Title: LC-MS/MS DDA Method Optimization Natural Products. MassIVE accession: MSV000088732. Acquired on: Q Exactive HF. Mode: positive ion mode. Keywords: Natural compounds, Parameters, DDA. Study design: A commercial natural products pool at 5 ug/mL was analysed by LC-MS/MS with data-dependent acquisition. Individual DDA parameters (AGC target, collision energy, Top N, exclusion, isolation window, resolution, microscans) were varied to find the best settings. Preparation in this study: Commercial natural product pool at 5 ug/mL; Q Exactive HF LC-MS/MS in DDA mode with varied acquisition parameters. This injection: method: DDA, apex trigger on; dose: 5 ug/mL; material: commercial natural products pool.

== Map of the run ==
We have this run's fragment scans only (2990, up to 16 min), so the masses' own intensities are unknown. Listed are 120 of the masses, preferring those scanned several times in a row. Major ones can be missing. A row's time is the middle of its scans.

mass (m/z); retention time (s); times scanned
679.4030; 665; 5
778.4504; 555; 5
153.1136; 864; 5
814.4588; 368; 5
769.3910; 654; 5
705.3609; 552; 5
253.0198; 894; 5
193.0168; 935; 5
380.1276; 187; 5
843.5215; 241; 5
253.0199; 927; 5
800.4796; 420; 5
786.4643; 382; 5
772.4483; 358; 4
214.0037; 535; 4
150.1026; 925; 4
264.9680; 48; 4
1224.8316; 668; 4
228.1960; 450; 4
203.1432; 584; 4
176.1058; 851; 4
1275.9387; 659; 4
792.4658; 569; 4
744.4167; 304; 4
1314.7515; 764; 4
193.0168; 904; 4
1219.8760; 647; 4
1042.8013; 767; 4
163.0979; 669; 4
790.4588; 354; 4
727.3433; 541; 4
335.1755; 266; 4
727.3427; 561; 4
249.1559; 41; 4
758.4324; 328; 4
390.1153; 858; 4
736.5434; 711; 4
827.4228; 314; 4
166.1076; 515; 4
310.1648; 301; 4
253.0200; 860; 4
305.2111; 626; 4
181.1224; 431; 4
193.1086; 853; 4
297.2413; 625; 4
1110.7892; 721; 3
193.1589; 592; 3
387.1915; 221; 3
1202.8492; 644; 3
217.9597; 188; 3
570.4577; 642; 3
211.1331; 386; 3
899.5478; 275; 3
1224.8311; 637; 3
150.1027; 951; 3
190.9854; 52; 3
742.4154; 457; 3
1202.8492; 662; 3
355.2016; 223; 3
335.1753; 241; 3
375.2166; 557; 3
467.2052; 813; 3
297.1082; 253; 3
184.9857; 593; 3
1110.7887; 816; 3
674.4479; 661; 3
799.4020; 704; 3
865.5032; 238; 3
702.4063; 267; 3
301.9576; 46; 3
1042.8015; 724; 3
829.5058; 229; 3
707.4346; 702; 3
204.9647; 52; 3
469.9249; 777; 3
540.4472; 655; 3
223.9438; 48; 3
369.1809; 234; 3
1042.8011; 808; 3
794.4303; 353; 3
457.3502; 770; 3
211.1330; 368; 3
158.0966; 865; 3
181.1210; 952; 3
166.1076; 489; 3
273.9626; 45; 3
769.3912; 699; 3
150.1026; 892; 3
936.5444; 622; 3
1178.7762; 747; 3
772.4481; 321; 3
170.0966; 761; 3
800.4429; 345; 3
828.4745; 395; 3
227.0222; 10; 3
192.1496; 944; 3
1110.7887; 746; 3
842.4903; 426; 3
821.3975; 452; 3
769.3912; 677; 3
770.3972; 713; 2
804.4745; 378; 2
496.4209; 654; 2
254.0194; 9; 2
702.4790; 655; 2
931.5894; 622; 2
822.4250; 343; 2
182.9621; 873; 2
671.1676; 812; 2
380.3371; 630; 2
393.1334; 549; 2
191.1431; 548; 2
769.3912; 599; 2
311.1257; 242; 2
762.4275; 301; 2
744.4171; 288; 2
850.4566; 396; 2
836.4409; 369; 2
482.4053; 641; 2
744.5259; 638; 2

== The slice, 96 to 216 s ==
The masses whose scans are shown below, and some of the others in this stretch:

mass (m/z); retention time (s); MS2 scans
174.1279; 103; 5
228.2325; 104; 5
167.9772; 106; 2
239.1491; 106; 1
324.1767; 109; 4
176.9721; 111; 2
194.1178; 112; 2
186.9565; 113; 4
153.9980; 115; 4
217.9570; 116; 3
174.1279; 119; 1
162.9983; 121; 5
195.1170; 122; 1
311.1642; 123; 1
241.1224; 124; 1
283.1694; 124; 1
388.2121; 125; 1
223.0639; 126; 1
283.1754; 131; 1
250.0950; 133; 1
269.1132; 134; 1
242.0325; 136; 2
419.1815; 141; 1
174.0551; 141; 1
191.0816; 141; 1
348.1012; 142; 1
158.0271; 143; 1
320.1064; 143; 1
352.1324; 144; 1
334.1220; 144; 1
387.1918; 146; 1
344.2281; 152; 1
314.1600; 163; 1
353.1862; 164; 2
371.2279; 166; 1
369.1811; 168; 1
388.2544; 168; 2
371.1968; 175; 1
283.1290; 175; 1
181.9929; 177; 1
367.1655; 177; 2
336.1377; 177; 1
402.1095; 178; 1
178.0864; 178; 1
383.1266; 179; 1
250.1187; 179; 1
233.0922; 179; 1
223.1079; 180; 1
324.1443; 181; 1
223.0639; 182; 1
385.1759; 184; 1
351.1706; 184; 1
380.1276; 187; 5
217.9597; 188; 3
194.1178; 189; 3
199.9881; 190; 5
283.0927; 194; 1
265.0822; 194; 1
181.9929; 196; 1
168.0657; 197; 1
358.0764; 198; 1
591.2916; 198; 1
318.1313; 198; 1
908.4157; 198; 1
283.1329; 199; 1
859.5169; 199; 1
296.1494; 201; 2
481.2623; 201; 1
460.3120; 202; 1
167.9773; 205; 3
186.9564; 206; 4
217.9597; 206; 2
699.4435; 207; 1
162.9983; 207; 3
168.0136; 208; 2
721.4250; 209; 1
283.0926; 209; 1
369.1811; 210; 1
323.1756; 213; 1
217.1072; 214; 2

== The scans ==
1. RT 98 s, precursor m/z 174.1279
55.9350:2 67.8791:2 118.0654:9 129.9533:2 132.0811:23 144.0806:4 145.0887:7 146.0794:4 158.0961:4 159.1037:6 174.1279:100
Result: [M+H]+ of C12H15N, probably 2,2,4-Trimethyl-1,2-dihydroquinoline, CC1=CC(C)(C)Nc2ccccc21. (p = 0.89).
Structure candidates for C12H15N [M+H]+, most likely first:
- 2,2,4-Trimethyl-1,2-dihydroquinoline, CC1=CC(C)(C)Nc2ccccc21, p=89%
- other, p=11%
Peaks:
- 118.0654: C8H8N+ (C4H8 lost)
- 132.0811: C9H10N+ (C3H6 lost)
- 144.0806: C10H10N+ (C2H6 lost)
- 145.0887: C10H11N+•
- 158.0961: C11H12N+ (CH4 lost)
- 159.1037: C11H13N+•
- 174.1279: precursor

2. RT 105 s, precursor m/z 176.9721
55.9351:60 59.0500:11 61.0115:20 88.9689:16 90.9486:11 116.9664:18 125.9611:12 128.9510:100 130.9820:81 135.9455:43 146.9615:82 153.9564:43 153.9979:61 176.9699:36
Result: Likely inorganic or metal-containing ion. (p = 0.80)

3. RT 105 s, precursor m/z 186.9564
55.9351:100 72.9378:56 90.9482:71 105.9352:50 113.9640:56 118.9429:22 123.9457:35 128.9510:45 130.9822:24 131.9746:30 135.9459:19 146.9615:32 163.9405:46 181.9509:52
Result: Likely inorganic or metal-containing ion. (p = 0.80)

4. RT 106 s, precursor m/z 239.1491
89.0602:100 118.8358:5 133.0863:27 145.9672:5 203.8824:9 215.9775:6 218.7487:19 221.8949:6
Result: Tentatively pentaethylene glycol, OCCOCCOCCOCCOCCO (C10H22O6, [M+H]+). (p = 0.51).
Structure candidates for C10H22O6 [M+H]+, most likely first:
- pentaethylene glycol, OCCOCCOCCOCCOCCO, p=51%
- other, p=49%
Peaks:
- 89.0602: C4H9O2+
- 133.0863: C6H13O3+

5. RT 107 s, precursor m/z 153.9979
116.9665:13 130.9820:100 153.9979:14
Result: Likely inorganic or metal-containing ion. (p = 0.80)

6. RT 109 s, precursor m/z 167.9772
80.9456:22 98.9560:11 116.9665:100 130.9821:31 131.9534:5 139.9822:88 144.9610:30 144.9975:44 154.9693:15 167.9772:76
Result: Likely inorganic or metal-containing ion. (p = 0.80)

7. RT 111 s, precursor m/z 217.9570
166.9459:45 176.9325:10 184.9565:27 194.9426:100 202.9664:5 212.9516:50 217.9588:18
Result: Likely inorganic or metal-containing ion. (p = 0.80)

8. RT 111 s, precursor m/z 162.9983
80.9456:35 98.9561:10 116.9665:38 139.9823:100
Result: Likely inorganic or metal-containing ion. (p = 0.80)

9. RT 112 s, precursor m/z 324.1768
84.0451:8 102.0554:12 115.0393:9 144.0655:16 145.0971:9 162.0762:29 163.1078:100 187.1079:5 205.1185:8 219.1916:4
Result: C12H26N3O7+; most likely C12H25N3O7 as [M+H]+. No structure assigned. (p = 0.99). Likely class: Organooxygen compounds.
Structure candidates for C12H25N3O7 [M+H]+, most likely first:
- 4-O-(6-Amino-6-deoxy-glucopyranosyl)-2-deoxy-streptamine, NCC1OC(OC2C(N)CC(N)C(O)C2O)C(O)C(O)C1O, p=27%
- Paromamine, NC1CC(N)C(OC2OC(CO)C(O)C(O)C2N)C(O)C1O, p=21%
- Tobramycin, fragment AB or degraded, NC1CC(N)C(OC2OC(CO)C(O)C(N)C2O)C(O)C1O, p=10%
- other, p=42%
Peaks:
- 84.0451: C4H6NO+
- 102.0554: C4H8NO2+
- 115.0393: C5H7O3+
- 144.0655: C6H10NO3+
- 145.0971: C6H13N2O2+
- 162.0762: C6H12NO4+
- 163.1078: C6H15N2O3+
- 187.1079: C8H15N2O3+
- 205.1185: C8H17N2O4+

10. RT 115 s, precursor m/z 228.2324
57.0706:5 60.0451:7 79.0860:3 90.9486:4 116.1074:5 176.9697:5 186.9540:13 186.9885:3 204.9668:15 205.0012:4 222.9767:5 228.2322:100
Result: Ion formula probably C14H30NO+.

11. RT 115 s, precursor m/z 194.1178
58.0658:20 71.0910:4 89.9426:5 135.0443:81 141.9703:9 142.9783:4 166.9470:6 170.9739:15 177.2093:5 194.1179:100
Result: C11H16NO2+; most likely C11H15NO2 as [M+H]+. No structure assigned. A better scan would help confirm this. (p = 0.81).
Structure candidates for C11H15NO2 [M+H]+, most likely first:
- Butyl 4-aminobenzoate, CCCCOC(=O)c1ccc(N)cc1, p=10%
- other, p=90%
Peaks:
- 58.0658: C3H8N+
- 135.0443: C8H7O2+ (C3H9N lost)
- 194.1179: precursor

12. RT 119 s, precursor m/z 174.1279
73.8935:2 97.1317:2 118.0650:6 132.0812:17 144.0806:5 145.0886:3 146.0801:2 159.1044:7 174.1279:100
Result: [M+H]+ of C12H15N, probably 2,2,4-Trimethyl-1,2-dihydroquinoline, CC1=CC(C)(C)Nc2ccccc21. (p = 0.81).
Structure candidates for C12H15N [M+H]+, most likely first:
- 2,2,4-Trimethyl-1,2-dihydroquinoline, CC1=CC(C)(C)Nc2ccccc21, p=81%
- other, p=19%
Peaks:
- 118.0650: C8H8N+ (C4H8 lost)
- 132.0812: C9H10N+ (C3H6 lost)
- 144.0806: C10H10N+ (C2H6 lost)
- 145.0886: C10H11N+•
- 159.1044: C11H13N+•
- 174.1279: precursor

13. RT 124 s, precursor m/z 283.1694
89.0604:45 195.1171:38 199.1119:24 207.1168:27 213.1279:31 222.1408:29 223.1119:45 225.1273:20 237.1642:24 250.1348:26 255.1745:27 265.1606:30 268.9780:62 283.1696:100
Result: Composition C19H23O2+; not identified further. (p = 0.99).
Peaks:
- 195.1171: C15H15+ (C4H8O2 lost)
- 199.1119: C14H15O+ (C5H8O lost)
- 207.1168: C16H15+ (C3H8O2 lost)
- 213.1279: C15H17O+ (C4H6O lost)
- 222.1408: C17H18+•
- 223.1119: C16H15O+ (C3H8O lost)
- 225.1273: C16H17O+ (C3H6O lost)
- 237.1642: C18H21+ (CH2O2 lost)
- 250.1348: C18H18O+•
- 255.1745: C18H23O+ (CO lost)
- 283.1696: precursor

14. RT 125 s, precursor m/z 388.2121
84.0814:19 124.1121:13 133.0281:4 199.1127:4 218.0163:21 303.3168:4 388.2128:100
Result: C22H30NO5+; most likely C22H29NO5 as [M+H]+. No structure assigned. A better scan would help confirm this. (p = 0.73).
Peaks:
- 84.0814: C5H10N+
- 124.1121: C8H14N+
- 133.0281: C8H5O2+
- 199.1127: C14H15O+
- 388.2128: precursor

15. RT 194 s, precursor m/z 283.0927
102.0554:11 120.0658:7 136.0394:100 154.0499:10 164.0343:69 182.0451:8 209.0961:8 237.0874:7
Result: [M+H]+ of C12H14N2O6; a weak lead is N-(3-formamido-2-hydroxybenzoyl)-l-threonine, CC(O)C(NC(=O)c1cccc(NC=O)c1O)C(=O)O or something close to it. (p = 0.51). Likely class: Benzene and substituted derivatives.
Structure candidates for C12H14N2O6 [M+H]+, most likely first:
- N-(3-formamido-2-hydroxybenzoyl)-l-threonine, CC(O)C(NC(=O)c1cccc(NC=O)c1O)C(=O)O, p=37%
- COC(=O)C(CO)NC(=O)c1cccc(NC=O)c1O, p=5%
- CC(OC(=O)c1cccc(NC=O)c1O)C(N)C(=O)O (in silico), p=4%
- other, p=54%
Peaks:
- 102.0554: C4H8NO2+
- 120.0658: C4H10NO3+
- 136.0394: C7H6NO2+
- 154.0499: C7H8NO3+
- 164.0343: C8H6NO3+
- 182.0451: C8H8NO4+
- 237.0874: C11H13N2O4+ (CH2O2 lost)

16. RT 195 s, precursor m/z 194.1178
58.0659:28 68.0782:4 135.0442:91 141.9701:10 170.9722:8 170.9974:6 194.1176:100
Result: Tentatively (4-carboxyphenyl)methyl-trimethylazanium, C[N+](C)(C)Cc1ccc(C(=O)O)cc1 (C11H16NO2, [M]+). (p = 0.56).
Structure candidates for C11H16NO2 [M]+, most likely first:
- (4-carboxyphenyl)methyl-trimethylazanium, C[N+](C)(C)Cc1ccc(C(=O)O)cc1, p=56%
- (3-carboxyphenyl)methyl-trimethylazanium, C[N+](C)(C)Cc1cccc(C(=O)O)c1, p=6%
- other, p=38%
Peaks:
- 58.0659: C3H8N+
- 135.0442: C8H7O2+ (C3H9N lost)
- 194.1176: precursor

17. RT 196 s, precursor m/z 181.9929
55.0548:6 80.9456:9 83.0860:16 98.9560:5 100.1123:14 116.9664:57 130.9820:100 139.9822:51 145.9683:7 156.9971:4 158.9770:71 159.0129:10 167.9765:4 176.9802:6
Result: Likely inorganic or metal-containing ion. (p = 0.80)

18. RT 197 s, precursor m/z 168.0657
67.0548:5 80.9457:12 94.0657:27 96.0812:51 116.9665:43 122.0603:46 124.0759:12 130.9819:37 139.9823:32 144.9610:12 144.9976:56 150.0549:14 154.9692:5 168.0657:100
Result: Composition C8H10NO3+; not identified further. Another ion of the same compound would help confirm this.

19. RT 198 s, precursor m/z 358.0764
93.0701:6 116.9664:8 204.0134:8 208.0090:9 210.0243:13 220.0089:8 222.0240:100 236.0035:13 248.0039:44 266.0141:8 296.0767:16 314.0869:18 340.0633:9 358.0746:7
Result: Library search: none. No confident formula. Precursor loses CO2 to 314.0869. Fragments with one fitting formula: 93.0701 C7H9+.

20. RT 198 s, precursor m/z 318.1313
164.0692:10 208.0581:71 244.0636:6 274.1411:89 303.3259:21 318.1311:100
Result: Tentatively CC12OC(=O)C1(C(O)C1C=CCCC1)NC(=O)C2CCO (C15H21NO5, [M+Na]+). (p = 0.66).
Structure candidates for C15H21NO5 [M+Na]+, most likely first:
- CC12OC(=O)C1(C(O)C1C=CCCC1)NC(=O)C2CCO, p=66%
- CC12OCCC1C(=O)NC2(C(=O)O)C(O)C1C=CCCC1, p=5%
- other, p=29%
Peaks:
- 164.0692: C7H11NNaO2+
- 208.0581: C8H11NNaO4+
- 274.1411: C14H21NNaO3+ (CO2 lost)
- 318.1311: precursor

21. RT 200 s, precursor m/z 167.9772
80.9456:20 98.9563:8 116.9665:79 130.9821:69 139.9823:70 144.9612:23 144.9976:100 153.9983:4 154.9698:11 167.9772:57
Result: Likely inorganic or metal-containing ion. (p = 0.80)

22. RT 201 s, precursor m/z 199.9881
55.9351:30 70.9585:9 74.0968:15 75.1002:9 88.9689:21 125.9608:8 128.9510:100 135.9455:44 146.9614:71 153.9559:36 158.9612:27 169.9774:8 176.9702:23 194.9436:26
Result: Likely inorganic or metal-containing ion. (p = 0.80)

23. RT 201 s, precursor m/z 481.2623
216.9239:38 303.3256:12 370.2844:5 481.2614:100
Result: Composition C20H42NaO11+; not identified further. Another ion of the same compound would help confirm this.

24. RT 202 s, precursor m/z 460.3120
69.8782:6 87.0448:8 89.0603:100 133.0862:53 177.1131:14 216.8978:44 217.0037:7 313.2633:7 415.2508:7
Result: Tentatively PEG-10EO, CCOCCOCCOCCOCCOCCOCCOCCOCCOCCO (C20H42O10, [M+NH4]+). (p = 0.51). Likely class: Organooxygen compounds.
Structure candidates for C20H42O10 [M+NH4]+, most likely first:
- PEG-10EO, CCOCCOCCOCCOCCOCCOCCOCCOCCOCCO, p=51%
- other, p=49%
Peaks:
- 87.0448: C4H7O2+
- 89.0603: C4H9O2+
- 133.0862: C6H13O3+
- 177.1131: C8H17O4+

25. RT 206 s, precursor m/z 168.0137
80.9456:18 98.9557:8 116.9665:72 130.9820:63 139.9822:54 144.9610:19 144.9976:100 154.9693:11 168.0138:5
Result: Likely inorganic or metal-containing ion. (p = 0.80)

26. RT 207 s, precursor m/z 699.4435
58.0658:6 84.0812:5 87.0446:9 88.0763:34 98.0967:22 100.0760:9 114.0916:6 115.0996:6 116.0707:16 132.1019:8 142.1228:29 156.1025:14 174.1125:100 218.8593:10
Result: C36H62N2O11, [M+H]+, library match (level 2). SMILES COC1C(O)CC(=O)OC(C)CC=CC=CC(OC2CCC(N(C)C)C(C)O2)C(C)CC(CC=O)C1OC1OC(C)C(O)C(N(C)C)C1O Isomers are not excluded.
Peaks:
- 84.0812: C5H10N+
- 88.0763: C4H10NO+
- 98.0967: C6H12N+
- 100.0760: C5H10NO+
- 114.0916: C6H12NO+
- 116.0707: C5H10NO2+
- 132.1019: C6H14NO2+
- 142.1228: C8H16NO+
- 156.1025: C8H14NO2+
- 174.1125: C8H16NO3+

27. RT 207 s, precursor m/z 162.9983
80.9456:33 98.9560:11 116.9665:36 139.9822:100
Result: Likely inorganic or metal-containing ion. (p = 0.80)

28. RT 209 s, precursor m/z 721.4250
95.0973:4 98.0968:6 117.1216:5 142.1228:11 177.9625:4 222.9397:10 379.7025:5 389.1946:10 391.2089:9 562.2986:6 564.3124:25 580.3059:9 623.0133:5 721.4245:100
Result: Comes out with scan 26, and together they fit one molecule, C36H62N2O11, as [M+H]+ there and [M+Na]+ here. So this ion is probably C36H62N2NaO11+.

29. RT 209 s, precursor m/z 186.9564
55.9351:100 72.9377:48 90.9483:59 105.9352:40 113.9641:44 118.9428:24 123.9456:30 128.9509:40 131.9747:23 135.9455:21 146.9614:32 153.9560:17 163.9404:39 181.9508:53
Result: Likely inorganic or metal-containing ion. (p = 0.80)

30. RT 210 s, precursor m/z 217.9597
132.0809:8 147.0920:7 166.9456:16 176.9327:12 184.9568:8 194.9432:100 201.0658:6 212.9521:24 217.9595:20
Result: Likely inorganic or metal-containing ion. (p = 0.80)

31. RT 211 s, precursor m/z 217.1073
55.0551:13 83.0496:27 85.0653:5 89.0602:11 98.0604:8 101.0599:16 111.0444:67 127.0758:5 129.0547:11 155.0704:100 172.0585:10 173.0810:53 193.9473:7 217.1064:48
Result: Tentatively Lactone G (AA-DEG), O=C1CCCCC(=O)OCCOCCO1 (C10H16O5, [M+H]+). (p = 0.61).
Structure candidates for C10H16O5 [M+H]+, most likely first:
- Lactone G (AA-DEG), O=C1CCCCC(=O)OCCOCCO1, p=61%
- other, p=39%
Peaks:
- 55.0551: C4H7+
- 83.0496: C5H7O+
- 85.0653: C5H9O+
- 89.0602: C4H9O2+
- 101.0599: C5H9O2+
- 111.0444: C6H7O2+
- 127.0758: C7H11O2+ (C3H6O3 lost)
- 129.0547: C6H9O3+ (C4H8O2 lost)
- 155.0704: C8H11O3+ (C2H6O2 lost)
- 173.0810: C8H13O4+ (C2H4O lost)
- 217.1064: precursor

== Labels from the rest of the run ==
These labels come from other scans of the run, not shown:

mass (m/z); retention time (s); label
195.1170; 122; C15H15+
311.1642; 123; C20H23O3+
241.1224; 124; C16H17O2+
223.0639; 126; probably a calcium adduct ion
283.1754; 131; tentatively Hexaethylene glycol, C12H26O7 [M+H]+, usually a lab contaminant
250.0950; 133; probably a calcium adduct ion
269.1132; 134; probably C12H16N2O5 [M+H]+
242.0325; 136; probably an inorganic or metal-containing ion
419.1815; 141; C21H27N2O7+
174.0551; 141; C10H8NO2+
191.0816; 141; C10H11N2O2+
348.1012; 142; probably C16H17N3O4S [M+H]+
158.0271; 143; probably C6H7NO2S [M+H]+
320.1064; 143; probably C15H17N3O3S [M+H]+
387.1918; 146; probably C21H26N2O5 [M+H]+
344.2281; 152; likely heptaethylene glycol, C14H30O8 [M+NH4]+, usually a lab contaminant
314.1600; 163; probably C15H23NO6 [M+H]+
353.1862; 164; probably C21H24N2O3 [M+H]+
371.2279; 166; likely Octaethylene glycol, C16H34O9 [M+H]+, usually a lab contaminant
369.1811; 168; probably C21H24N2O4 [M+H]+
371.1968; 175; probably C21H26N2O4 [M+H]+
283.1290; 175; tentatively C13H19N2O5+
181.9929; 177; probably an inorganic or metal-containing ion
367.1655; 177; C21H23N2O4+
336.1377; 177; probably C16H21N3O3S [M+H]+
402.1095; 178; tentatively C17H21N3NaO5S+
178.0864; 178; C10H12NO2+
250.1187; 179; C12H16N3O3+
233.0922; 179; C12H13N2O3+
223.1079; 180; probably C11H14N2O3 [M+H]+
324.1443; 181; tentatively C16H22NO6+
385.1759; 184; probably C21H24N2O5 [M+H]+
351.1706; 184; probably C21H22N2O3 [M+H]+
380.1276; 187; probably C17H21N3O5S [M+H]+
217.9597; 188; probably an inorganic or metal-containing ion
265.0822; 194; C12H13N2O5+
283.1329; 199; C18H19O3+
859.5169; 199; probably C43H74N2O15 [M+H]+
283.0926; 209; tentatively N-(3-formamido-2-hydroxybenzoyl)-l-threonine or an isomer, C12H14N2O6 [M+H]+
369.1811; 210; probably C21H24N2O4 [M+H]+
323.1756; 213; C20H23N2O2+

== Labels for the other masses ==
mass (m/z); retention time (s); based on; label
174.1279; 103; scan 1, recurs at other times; likely 2,2,4-Trimethyl-1,2-dihydroquinoline, C12H15N [M+H]+, usually a lab contaminant (perhaps background, or a peak's tail)
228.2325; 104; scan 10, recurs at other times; tentatively C14H30NO+ (perhaps background, or a peak's tail)
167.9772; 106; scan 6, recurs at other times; probably an inorganic or metal-containing ion (perhaps background, or a peak's tail)
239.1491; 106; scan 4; tentatively pentaethylene glycol, C10H22O6 [M+H]+, usually a lab contaminant
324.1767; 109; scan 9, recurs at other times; probably C12H25N3O7 [M+H]+ (perhaps background, or a peak's tail)
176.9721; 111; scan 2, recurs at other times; probably an inorganic or metal-containing ion (perhaps background, or a peak's tail)
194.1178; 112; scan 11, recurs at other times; probably C11H15NO2 [M+H]+ (perhaps background, or a peak's tail)
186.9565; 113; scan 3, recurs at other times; probably an inorganic or metal-containing ion (perhaps background, or a peak's tail)
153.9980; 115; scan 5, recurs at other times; probably an inorganic or metal-containing ion (perhaps background, or a peak's tail)
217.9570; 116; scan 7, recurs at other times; probably an inorganic or metal-containing ion (perhaps background, or a peak's tail)
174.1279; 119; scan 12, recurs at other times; likely 2,2,4-Trimethyl-1,2-dihydroquinoline, C12H15N [M+H]+, usually a lab contaminant (perhaps background, or a peak's tail)
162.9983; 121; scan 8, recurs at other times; probably an inorganic or metal-containing ion (perhaps background, or a peak's tail)
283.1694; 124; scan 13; C19H23O2+
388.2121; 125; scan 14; probably C22H29NO5 [M+H]+
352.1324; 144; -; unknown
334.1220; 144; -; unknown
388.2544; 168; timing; probably [M+NH4]+ of the molecule that gives 371.2279 (likely Octaethylene glycol), usually a lab contaminant
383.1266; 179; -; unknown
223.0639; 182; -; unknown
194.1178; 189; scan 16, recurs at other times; tentatively (4-carboxyphenyl)methyl-trimethylazanium, C11H16NO2 [M]+, usually a lab contaminant (perhaps background, or a peak's tail)
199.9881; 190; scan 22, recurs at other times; probably an inorganic or metal-containing ion (perhaps background, or a peak's tail)
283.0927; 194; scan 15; tentatively N-(3-formamido-2-hydroxybenzoyl)-l-threonine or an isomer, C12H14N2O6 [M+H]+
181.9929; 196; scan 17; probably an inorganic or metal-containing ion
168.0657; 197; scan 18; probably C8H10NO3+
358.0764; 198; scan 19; unknown
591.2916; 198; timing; probably [2M+H]+ of the molecule that gives 318.1313 (tentatively CC12OC(=O)C1(C(O)C1C=CCCC1)NC(=O)C2CCO)
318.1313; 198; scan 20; tentatively CC12OC(=O)C1(C(O)C1C=CCCC1)NC(=O)C2CCO, C15H21NO5 [M+Na]+
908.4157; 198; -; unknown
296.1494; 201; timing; probably [M+H]+ of the molecule that gives 318.1313 (tentatively CC12OC(=O)C1(C(O)C1C=CCCC1)NC(=O)C2CCO)
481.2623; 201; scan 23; probably C20H42NaO11+
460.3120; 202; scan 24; tentatively PEG-10EO, C20H42O10 [M+NH4]+, usually a lab contaminant
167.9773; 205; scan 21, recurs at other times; probably an inorganic or metal-containing ion (perhaps background, or a peak's tail)
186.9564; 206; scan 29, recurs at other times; probably an inorganic or metal-containing ion (perhaps background, or a peak's tail)
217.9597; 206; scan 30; probably an inorganic or metal-containing ion
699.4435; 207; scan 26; putatively COC1C(O)CC(=O)OC(C)CC=CC=CC(OC2CCC(N(C)C)C(C)O2)C(C)CC(CC=O)C1OC1OC(C)C(O)C(N(C)C)C1O, C36H62N2O11 [M+H]+
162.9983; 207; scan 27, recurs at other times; probably an inorganic or metal-containing ion (perhaps background, or a peak's tail)
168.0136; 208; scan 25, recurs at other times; probably an inorganic or metal-containing ion (perhaps background, or a peak's tail)
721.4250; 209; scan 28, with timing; probably [M+Na]+ of the molecule that gives 699.4435 (C36H62N2O11)
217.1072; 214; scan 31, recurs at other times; tentatively Lactone G (AA-DEG), C10H16O5 [M+H]+, usually a lab contaminant (perhaps background, or a peak's tail)

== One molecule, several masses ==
- At 166 s, 2 masses probably come from one molecule, likely Octaethylene glycol (C16H34O9), usually a lab contaminant: 371.2279 [M+H]+ and 388.2544 [M+NH4]+.
- At 198 s, 3 masses probably come from one molecule, tentatively CC12OC(=O)C1(C(O)C1C=CCCC1)NC(=O)C2CCO (C15H21NO5): 318.1313 [M+Na]+, 296.1494 [M+H]+ and 591.2916 [2M+H]+.
- At 207 s, 2 masses probably come from one molecule, putatively COC1C(O)CC(=O)OC(C)CC=CC=CC(OC2CCC(N(C)C)C(C)O2)C(C)CC(CC=O)C1OC1OC(C)C(O)C(N(C)C)C1O (C36H62N2O11): 699.4435 [M+H]+ and 721.4250 [M+Na]+.